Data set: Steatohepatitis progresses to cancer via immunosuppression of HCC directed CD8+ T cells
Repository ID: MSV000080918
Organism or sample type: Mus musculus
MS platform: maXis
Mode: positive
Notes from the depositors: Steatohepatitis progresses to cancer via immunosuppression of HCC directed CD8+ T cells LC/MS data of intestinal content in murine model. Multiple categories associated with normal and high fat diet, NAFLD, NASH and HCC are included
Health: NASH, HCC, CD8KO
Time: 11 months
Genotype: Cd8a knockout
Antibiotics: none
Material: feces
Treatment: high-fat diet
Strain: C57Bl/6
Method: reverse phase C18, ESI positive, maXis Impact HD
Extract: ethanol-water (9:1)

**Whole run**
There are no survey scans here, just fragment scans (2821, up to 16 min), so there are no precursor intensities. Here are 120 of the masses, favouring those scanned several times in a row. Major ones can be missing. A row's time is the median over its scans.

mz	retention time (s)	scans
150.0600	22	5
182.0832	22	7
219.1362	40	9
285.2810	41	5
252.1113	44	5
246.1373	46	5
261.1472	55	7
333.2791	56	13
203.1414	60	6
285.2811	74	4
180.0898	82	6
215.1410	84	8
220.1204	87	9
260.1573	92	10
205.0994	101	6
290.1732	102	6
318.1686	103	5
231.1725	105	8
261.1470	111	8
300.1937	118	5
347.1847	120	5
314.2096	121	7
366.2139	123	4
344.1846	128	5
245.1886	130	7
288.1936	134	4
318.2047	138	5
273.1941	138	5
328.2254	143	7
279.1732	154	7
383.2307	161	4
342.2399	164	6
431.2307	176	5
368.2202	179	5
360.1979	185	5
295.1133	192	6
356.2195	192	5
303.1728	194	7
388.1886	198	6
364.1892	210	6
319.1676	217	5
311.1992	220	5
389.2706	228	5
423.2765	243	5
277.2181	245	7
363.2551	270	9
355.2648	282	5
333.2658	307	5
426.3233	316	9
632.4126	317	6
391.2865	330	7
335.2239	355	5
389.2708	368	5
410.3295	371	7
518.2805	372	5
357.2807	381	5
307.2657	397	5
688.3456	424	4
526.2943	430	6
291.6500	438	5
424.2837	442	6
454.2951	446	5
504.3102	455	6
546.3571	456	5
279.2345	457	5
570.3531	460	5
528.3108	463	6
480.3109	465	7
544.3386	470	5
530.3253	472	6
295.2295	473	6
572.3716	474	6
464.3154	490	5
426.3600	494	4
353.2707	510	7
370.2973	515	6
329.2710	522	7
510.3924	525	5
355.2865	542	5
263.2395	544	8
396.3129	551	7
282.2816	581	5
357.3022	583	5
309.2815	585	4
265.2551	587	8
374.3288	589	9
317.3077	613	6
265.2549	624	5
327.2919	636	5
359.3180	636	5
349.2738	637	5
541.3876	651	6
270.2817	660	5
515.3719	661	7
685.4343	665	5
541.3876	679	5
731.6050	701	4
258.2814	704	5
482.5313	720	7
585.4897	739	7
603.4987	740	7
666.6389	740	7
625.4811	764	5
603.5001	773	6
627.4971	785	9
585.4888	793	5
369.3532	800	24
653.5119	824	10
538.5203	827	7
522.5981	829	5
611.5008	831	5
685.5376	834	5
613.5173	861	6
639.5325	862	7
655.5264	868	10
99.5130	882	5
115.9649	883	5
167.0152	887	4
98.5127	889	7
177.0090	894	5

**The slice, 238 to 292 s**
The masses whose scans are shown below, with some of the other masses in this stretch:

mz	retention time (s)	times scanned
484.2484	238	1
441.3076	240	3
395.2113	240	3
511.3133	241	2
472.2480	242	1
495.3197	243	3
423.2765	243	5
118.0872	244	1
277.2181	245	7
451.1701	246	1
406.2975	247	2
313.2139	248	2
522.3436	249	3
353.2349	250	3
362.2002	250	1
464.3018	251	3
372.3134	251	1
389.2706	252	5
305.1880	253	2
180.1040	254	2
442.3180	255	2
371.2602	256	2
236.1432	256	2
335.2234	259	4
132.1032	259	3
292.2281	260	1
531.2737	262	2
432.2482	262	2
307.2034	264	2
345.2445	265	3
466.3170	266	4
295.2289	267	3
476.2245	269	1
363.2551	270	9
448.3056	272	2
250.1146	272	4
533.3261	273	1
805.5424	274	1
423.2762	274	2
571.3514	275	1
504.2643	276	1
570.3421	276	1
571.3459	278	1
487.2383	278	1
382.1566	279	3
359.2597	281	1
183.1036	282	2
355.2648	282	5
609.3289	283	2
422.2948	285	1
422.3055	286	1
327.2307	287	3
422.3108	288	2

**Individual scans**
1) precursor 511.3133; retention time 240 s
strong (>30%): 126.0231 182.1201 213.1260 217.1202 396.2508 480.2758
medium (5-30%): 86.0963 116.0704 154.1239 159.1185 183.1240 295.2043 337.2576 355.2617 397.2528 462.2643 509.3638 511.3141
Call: Ion C25H43N4O7+, likely [M+H]+ of C25H42N4O7; structure open.
Assigned peaks:
m/z 511.3141 C25H43N4O7+ (precursor)
m/z 480.2758 C24H38N3O7+ (CH5N lost)
m/z 462.2643 C24H36N3O6+
m/z 396.2508 C20H34N3O5+
m/z 295.2043 C16H27N2O3+
m/z 217.1202 C9H17N2O4+
m/z 182.1201 C10H16NO2+
m/z 159.1185 C12H15+
m/z 154.1239 C9H16NO+
m/z 116.0704 C5H10NO2+
m/z 86.0963 C5H12N+

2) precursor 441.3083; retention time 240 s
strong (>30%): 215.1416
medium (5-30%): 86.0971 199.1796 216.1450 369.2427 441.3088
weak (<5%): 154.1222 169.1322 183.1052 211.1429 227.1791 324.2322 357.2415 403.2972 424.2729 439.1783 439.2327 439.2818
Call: Ion C22H41N4O5+, likely [M+H]+ of C22H40N4O5; structure open. Class: Polypeptides.
Chance of each structure for C22H40N4O5 [M+H]+:
5% CC(C)CC(N)C(=O)NC(CC(C)C)C(=O)N1CCCC1C(=O)NC(C(=O)O)C(C)C (in silico)
3% CCC(C)C(NC(=O)C(N)CC(C)C)C(=O)N1CCCC1C(=O)NC(C(=O)O)C(C)C (in silico)
3% CCC(C)C(N)C(=O)NC(CC(C)C)C(=O)N1CCCC1C(=O)NC(C(=O)O)C(C)C (in silico)
89% other
Assigned peaks:
m/z 441.3088 C22H41N4O5+ (precursor)
m/z 369.2427 C19H33N2O5+ (C3H8N2 lost)
m/z 215.1416 C10H19N2O3+
m/z 199.1796 C11H23N2O+
m/z 86.0971 C5H12N+

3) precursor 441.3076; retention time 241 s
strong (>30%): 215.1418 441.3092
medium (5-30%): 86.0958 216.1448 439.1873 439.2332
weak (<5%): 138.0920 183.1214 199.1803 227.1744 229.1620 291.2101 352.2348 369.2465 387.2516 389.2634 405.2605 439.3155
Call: Ion C22H41N4O5+, likely [M+H]+ of C22H40N4O5; structure open.
Chance of each structure for C22H40N4O5 [M+H]+:
5% CC(C)CC(N)C(=O)NC(CC(C)C)C(=O)N1CCCC1C(=O)NC(C(=O)O)C(C)C (in silico)
3% CCC(C)C(NC(=O)C(N)CC(C)C)C(=O)N1CCCC1C(=O)NC(C(=O)O)C(C)C (in silico)
3% CCC(C)C(N)C(=O)NC(CC(C)C)C(=O)N1CCCC1C(=O)NC(C(=O)O)C(C)C (in silico)
89% other
Assigned peaks:
m/z 441.3092 C22H41N4O5+ (precursor)
m/z 86.0958 C5H12N+

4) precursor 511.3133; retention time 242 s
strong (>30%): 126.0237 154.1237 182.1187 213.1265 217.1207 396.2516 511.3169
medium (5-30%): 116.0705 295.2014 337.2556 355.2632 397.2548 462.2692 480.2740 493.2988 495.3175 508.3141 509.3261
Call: Ion C25H43N4O7+, likely [M+H]+ of C25H42N4O7; structure open.
Assigned peaks:
m/z 511.3169 C25H43N4O7+ (precursor)
m/z 493.2988 C25H41N4O6+ (H2O lost)
m/z 480.2740 C24H38N3O7+ (CH5N lost)
m/z 396.2516 C20H34N3O5+
m/z 217.1207 C9H17N2O4+
m/z 182.1187 C10H16NO2+
m/z 154.1237 C9H16NO+
m/z 116.0705 C5H10NO2+

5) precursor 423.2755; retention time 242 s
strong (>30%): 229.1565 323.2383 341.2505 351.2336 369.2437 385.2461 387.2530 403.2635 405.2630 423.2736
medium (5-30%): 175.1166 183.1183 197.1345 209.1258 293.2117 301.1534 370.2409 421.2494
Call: The ion is C24H39O6+. Class: Steroids and steroid derivatives.
Chance of each structure for C24H38O6 [M+H]+:
9% CC(CCC(=O)O)C1CCC2C3C(O)CC4CC(O)CCC4(C)C3C(=O)C(O)C12C
7% CC(CCC(=O)O)C1CCC2C3C(O)CC4CC(O)CCC4(C)C3(O)CC(=O)C12C
84% other
Assigned peaks:
m/z 423.2736 C24H39O6+ (precursor)
m/z 405.2630 C24H37O5+ (H2O lost)
m/z 387.2530 C24H35O4+ (2 H2O lost)
m/z 369.2437 C24H33O3+ (3 H2O lost)
m/z 351.2336 C24H31O2+
m/z 341.2505 C23H33O2+
m/z 323.2383 C23H31O+
m/z 293.2117 C18H29O3+
m/z 197.1345 C15H17+
m/z 183.1183 C14H15+

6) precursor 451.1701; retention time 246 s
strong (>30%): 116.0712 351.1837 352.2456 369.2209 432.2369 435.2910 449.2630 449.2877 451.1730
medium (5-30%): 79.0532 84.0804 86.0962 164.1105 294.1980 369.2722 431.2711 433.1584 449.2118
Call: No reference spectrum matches. No confident formula. Precursor loses H2O to 433.1584. Fragments with one fitting formula: 116.0712 C5H10NO2+, 86.0962 C5H12N+, 84.0804 C5H10N+. Often a marker: 86.0962 (leucine or isoleucine immonium), 84.0804 (lysine or pipecolate immonium); isomers are possible.

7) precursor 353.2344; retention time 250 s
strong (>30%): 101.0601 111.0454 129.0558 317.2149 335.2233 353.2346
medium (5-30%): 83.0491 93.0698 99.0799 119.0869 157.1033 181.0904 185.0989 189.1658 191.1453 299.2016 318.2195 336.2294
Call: The ion is C20H33O5+.
Assigned peaks:
m/z 353.2346 C20H33O5+ (precursor)
m/z 335.2233 C20H31O4+ (H2O lost)
m/z 317.2149 C20H29O3+ (2 H2O lost)
m/z 299.2016 C20H27O2+ (3 H2O lost)
m/z 191.1453 C13H19O+
m/z 189.1658 C14H21+
m/z 185.0989 C13H13O+
m/z 157.1033 C12H13+
m/z 129.0558 C6H9O3+
m/z 119.0869 C9H11+
m/z 111.0454 C6H7O2+
m/z 101.0601 C5H9O2+
m/z 99.0799 C6H11O+
m/z 93.0698 C7H9+
m/z 83.0491 C5H7O+

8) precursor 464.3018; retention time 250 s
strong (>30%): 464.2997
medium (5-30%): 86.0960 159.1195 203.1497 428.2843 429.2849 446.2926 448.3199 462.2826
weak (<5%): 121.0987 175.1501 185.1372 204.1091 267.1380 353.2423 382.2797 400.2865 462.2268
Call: The ion is C24H43NNaO6+. This ion alone may not settle the call.
Assigned peaks:
m/z 464.2997 C24H43NNaO6+ (precursor)
m/z 446.2926 C24H41NNaO5+ (H2O lost)
m/z 400.2865 C23H39NNaO3+ (CH2O2 + H2O lost)
m/z 175.1501 C13H19+
m/z 159.1195 C12H15+
m/z 86.0960 C5H12N+

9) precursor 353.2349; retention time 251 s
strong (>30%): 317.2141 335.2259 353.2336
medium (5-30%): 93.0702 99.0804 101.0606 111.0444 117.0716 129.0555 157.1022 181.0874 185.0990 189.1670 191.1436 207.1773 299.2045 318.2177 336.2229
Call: The ion is C20H33O5+.
Assigned peaks:
m/z 353.2336 C20H33O5+ (precursor)
m/z 335.2259 C20H31O4+ (H2O lost)
m/z 317.2141 C20H29O3+ (2 H2O lost)
m/z 299.2045 C20H27O2+ (3 H2O lost)
m/z 207.1773 C14H23O+
m/z 191.1436 C13H19O+
m/z 189.1670 C14H21+
m/z 185.0990 C13H13O+
m/z 181.0874 C10H13O3+
m/z 157.1022 C12H13+
m/z 129.0555 C6H9O3+
m/z 117.0716 C9H9+
m/z 111.0444 C6H7O2+
m/z 101.0606 C5H9O2+
m/z 99.0804 C6H11O+
m/z 93.0702 C7H9+

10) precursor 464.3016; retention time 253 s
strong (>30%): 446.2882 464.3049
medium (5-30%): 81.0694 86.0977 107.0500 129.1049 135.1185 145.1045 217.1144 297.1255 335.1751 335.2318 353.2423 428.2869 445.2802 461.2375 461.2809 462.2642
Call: The ion is C24H43NNaO6+. This ion alone may not settle the call.
Assigned peaks:
m/z 464.3049 C24H43NNaO6+ (precursor)
m/z 446.2882 C24H41NNaO5+ (H2O lost)
m/z 135.1185 C10H15+
m/z 107.0500 C7H7O+
m/z 86.0977 C5H12N+

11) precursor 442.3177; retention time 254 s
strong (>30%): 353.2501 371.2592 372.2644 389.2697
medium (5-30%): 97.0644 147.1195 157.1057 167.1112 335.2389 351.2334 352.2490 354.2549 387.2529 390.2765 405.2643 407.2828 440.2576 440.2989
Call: [M+NH4]+ of C24H40O6; best candidate, uncertain: CC(CCC(=O)O)C1CCC2C3C(O)C(O)C4CC(O)CCC4(C)C3CC(O)C12C.
Chance of each structure for C24H40O6 [M+NH4]+:
63% CC(CCC(=O)O)C1CCC2C3C(O)C(O)C4CC(O)CCC4(C)C3CC(O)C12C
4% CC(CCC(=O)O)C1CCC2C3C(O)CC4(O)CC(O)CCC4(C)C3CC(O)C12C
3% 2b-Hydroxycholate, CC(CCC(=O)O)C1CCC2C3C(O)CC4CC(O)C(O)CC4(C)C3CC(O)C12C
30% other
Assigned peaks:
m/z 407.2828 C24H39O5+ (H2O + NH3 lost)
m/z 389.2697 C24H37O4+ (2 H2O + NH3 lost)
m/z 371.2592 C24H35O3+
m/z 353.2501 C24H33O2+
m/z 352.2490 C20H34NO4+ (C4H10O2 lost)
m/z 147.1195 C11H15+
m/z 97.0644 C6H9O+

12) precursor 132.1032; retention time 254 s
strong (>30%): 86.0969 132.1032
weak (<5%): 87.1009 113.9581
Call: Ion C6H14NO2+, likely [M+H]+ of C6H13NO2; structure open. Class: Carboxylic acids and derivatives.
Assigned peaks:
m/z 132.1032 C6H14NO2+ (precursor)
m/z 86.0969 C5H12N+ (CH2O2 lost)

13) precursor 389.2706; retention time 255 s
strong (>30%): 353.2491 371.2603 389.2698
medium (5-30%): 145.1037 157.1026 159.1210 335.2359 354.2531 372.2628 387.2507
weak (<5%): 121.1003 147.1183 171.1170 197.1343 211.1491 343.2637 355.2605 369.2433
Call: Appears at about the same time as scan 11, and together they fit one molecule, C24H40O6, as [M+NH4]+ there and [M+H-2H2O]+ here. The ion is then C24H37O4+.
Assigned peaks:
m/z 389.2698 C24H37O4+ (precursor)
m/z 371.2603 C24H35O3+ (H2O lost)
m/z 353.2491 C24H33O2+ (2 H2O lost)
m/z 343.2637 C23H35O2+ (CH2O2 lost)
m/z 335.2359 C24H31O+ (3 H2O lost)
m/z 211.1491 C16H19+
m/z 197.1343 C15H17+
m/z 157.1026 C12H13+
m/z 145.1037 C11H13+
m/z 121.1003 C9H13+

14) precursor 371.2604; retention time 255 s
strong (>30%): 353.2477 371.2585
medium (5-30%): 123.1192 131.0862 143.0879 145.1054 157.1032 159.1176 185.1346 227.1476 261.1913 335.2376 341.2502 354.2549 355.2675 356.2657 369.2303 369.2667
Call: The ion is C24H35O3+.
Assigned peaks:
m/z 371.2585 C24H35O3+ (precursor)
m/z 353.2477 C24H33O2+ (H2O lost)
m/z 341.2502 C23H33O2+ (CH2O lost)
m/z 335.2376 C24H31O+ (2 H2O lost)
m/z 185.1346 C14H17+
m/z 159.1176 C12H15+
m/z 157.1032 C12H13+
m/z 143.0879 C11H11+
m/z 131.0862 C10H11+
m/z 123.1192 C9H15+

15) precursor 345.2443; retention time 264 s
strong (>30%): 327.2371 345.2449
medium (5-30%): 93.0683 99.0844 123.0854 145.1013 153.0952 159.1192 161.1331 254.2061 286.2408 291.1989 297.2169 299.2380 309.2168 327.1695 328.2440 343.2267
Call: The ion is C22H33O3+.
Chance of each structure for C22H32O3 [M+H]+:
26% Medrysone, CC(=O)C1CCC2C3CC(C)C4=CC(=O)CCC4(C)C3C(O)CC12C
4% CC(C(=O)O)C1CCC2C3CC(=O)C45CC4CCC5(C)C3CCC12C
3% CC(=O)C1(C=O)CCC2C3CCC4CC(=O)CCC4(C)C3CCC21C
67% other
Assigned peaks:
m/z 345.2449 C22H33O3+ (precursor)
m/z 327.2371 C22H31O2+ (H2O lost)
m/z 299.2380 C21H31O+ (CH2O2 lost)
m/z 291.1989 C18H27O3+ (C4H6 lost)
m/z 161.1331 C12H17+
m/z 159.1192 C12H15+
m/z 145.1013 C11H13+

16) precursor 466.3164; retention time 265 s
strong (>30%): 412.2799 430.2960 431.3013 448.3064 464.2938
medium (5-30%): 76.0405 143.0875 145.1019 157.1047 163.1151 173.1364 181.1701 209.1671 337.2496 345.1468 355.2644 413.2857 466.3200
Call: The ion is C26H44NO6+. Class: Steroids and steroid derivatives.
Assigned peaks:
m/z 466.3200 C26H44NO6+ (precursor)
m/z 448.3064 C26H42NO5+ (H2O lost)
m/z 430.2960 C26H40NO4+ (2 H2O lost)
m/z 355.2644 C24H35O2+
m/z 145.1019 C11H13+
m/z 143.0875 C11H11+
m/z 76.0405 C2H6NO2+

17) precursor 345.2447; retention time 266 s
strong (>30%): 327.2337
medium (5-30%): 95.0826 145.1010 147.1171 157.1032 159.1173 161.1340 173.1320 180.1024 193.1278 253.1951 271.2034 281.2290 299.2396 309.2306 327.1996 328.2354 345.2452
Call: The ion is C22H33O3+.
Assigned peaks:
m/z 345.2452 C22H33O3+ (precursor)
m/z 327.2337 C22H31O2+ (H2O lost)
m/z 299.2396 C21H31O+ (CH2O2 lost)
m/z 281.2290 C21H29+ (CH2O2 + H2O lost)
m/z 253.1951 C19H25+ (C3H8O3 lost)
m/z 173.1320 C13H17+
m/z 161.1340 C12H17+
m/z 159.1173 C12H15+
m/z 157.1032 C12H13+
m/z 147.1171 C11H15+
m/z 145.1010 C11H13+

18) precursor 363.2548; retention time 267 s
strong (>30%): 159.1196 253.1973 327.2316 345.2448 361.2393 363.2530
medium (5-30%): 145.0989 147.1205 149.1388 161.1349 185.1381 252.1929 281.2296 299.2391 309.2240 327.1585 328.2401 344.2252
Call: The ion is C22H35O4+.
Assigned peaks:
m/z 363.2530 C22H35O4+ (precursor)
m/z 345.2448 C22H33O3+ (H2O lost)
m/z 327.2316 C22H31O2+ (2 H2O lost)
m/z 309.2240 C22H29O+ (3 H2O lost)
m/z 299.2391 C21H31O+ (CH2O2 + H2O lost)
m/z 281.2296 C21H29+
m/z 253.1973 C19H25+
m/z 161.1349 C12H17+
m/z 159.1196 C12H15+

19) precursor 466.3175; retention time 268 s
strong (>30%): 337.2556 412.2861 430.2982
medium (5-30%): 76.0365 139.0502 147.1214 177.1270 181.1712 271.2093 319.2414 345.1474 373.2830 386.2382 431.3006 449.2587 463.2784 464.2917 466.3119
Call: The ion is C26H44NO6+. Class: Steroids and steroid derivatives.
Assigned peaks:
m/z 430.2982 C26H40NO4+ (2 H2O lost)
m/z 412.2861 C26H38NO3+ (3 H2O lost)
m/z 386.2382 C23H32NO4+
m/z 337.2556 C24H33O+
m/z 319.2414 C24H31+
m/z 271.2093 C19H27O+
m/z 177.1270 C12H17O+

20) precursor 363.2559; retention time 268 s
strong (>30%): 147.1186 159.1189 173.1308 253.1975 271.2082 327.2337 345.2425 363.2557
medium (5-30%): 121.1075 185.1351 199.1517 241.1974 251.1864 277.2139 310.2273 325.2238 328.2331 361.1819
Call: The ion is C22H35O4+. Class: Steroids and steroid derivatives.
Chance of each structure for C22H34O4 [M+H]+:
4% CC1C(=O)OC2CC3C4CCC5CC(O)C(O)CC5(C)C4CCC3(C)C21
4% CC(=O)C1CCC2C3CC(C)C4(O)CC(=O)CCC4(C)C3C(O)CC12C
3% CC1C(=O)OC2CC3C4CC(O)C5CC(O)CCC5(C)C4CCC3(C)C21
89% other
Assigned peaks:
m/z 363.2557 C22H35O4+ (precursor)
m/z 345.2425 C22H33O3+ (H2O lost)
m/z 327.2337 C22H31O2+ (2 H2O lost)
m/z 271.2082 C19H27O+ (C3H8O3 lost)
m/z 253.1975 C19H25+
m/z 241.1974 C18H25+
m/z 185.1351 C14H17+
m/z 159.1189 C12H15+
m/z 147.1186 C11H15+

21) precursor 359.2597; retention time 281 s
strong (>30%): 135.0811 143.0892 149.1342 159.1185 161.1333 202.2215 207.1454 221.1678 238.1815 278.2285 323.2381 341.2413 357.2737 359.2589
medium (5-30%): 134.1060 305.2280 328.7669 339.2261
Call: The ion is C23H35O3+. A better scan would help confirm this.

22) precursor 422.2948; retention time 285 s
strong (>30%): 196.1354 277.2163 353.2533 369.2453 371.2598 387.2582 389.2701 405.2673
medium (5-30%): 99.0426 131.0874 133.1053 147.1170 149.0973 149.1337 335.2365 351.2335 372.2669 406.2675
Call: Ion formula probably C24H40NO5+.
Assigned peaks:
m/z 405.2673 C24H37O5+ (NH3 lost)
m/z 387.2582 C24H35O4+ (H2O + NH3 lost)
m/z 369.2453 C24H33O3+ (2 H2O + NH3 lost)
m/z 351.2335 C24H31O2+
m/z 277.2163 C18H29O2+
m/z 196.1354 C11H18NO2+
m/z 149.1337 C11H17+
m/z 149.0973 C10H13O+
m/z 147.1170 C11H15+
m/z 131.0874 C10H11+

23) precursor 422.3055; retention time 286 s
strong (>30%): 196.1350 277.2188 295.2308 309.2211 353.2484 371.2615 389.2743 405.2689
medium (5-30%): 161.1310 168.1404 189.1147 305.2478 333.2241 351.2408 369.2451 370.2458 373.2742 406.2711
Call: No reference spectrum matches. Tentative formulas, best first: C28H40NO2+, score 0.49.

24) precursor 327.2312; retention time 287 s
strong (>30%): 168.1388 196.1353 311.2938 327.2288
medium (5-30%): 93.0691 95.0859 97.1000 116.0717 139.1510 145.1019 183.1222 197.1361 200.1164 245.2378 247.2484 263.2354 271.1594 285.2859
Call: Ion C17H31N2O4+, likely [M+H]+ of C17H30N2O4; structure open. A better scan would help confirm this.
Assigned peaks:
m/z 327.2288 C17H31N2O4+ (precursor)
m/z 196.1353 C11H18NO2+
m/z 168.1388 C10H18NO+
m/z 145.1019 C11H13+
m/z 116.0717 C5H10NO2+
m/z 97.1000 C7H13+
m/z 95.0859 C7H11+
m/z 93.0691 C7H9+

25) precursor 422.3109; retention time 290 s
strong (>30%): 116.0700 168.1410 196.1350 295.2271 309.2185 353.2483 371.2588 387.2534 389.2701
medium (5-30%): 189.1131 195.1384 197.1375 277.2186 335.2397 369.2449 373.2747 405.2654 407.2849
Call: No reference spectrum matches. Tentative formulas, best first: C28H40NO2+, score 0.16. Fragments with one fitting formula: 168.1410 C10H18NO+, 116.0700 C5H10NO2+.

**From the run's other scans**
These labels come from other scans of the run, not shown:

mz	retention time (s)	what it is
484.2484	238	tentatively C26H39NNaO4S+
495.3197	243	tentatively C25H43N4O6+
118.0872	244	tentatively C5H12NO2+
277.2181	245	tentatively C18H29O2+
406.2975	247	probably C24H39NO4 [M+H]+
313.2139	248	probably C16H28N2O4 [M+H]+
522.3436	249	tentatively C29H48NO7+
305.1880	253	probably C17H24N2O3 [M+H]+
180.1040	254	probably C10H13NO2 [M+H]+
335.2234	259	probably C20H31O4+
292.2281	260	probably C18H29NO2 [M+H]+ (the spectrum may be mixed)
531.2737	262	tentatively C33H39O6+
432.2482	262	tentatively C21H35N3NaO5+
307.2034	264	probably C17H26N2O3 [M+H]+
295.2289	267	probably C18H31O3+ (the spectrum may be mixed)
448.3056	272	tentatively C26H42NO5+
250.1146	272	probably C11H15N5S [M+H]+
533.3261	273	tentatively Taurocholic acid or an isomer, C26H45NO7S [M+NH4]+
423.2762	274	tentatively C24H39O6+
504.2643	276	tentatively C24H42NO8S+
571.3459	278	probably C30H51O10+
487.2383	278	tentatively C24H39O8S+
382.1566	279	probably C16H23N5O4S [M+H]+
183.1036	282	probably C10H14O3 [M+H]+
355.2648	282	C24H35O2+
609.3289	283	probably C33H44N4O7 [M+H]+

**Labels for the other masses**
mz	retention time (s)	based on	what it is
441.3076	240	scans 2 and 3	probably C22H40N4O5 [M+H]+
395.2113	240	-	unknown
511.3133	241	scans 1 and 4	probably C25H42N4O7 [M+H]+
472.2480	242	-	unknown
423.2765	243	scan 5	C24H39O6+
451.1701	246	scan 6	unknown
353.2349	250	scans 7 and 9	C20H33O5+
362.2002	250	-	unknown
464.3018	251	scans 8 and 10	probably C24H43NNaO6+
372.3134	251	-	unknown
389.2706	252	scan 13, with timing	probably [M+H-2H2O]+ of the molecule that gives 442.3180 (C24H40O6)
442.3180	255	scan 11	tentatively CC(CCC(=O)O)C1CCC2C3C(O)C(O)C4CC(O)CCC4(C)C3CC(O)C12C, C24H40O6 [M+NH4]+
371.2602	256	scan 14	C24H35O3+
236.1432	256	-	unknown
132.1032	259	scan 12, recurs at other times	probably C6H13NO2 [M+H]+ (perhaps background, or a peak's tail)
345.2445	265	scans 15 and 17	C22H33O3+
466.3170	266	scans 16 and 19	C26H44NO6+
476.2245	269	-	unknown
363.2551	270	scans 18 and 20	C22H35O4+
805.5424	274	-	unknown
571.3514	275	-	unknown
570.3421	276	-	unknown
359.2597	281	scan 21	probably C23H35O3+
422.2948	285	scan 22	tentatively C24H40NO5+
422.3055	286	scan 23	unknown
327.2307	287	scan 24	probably C17H30N2O4 [M+H]+
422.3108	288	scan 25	unknown

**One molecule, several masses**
- At 255 s, 2 masses probably come from one molecule, tentatively CC(CCC(=O)O)C1CCC2C3C(O)C(O)C4CC(O)CCC4(C)C3CC(O)C12C (C24H40O6): 442.3180 [M+NH4]+ and 389.2706 [M+H-2H2O]+.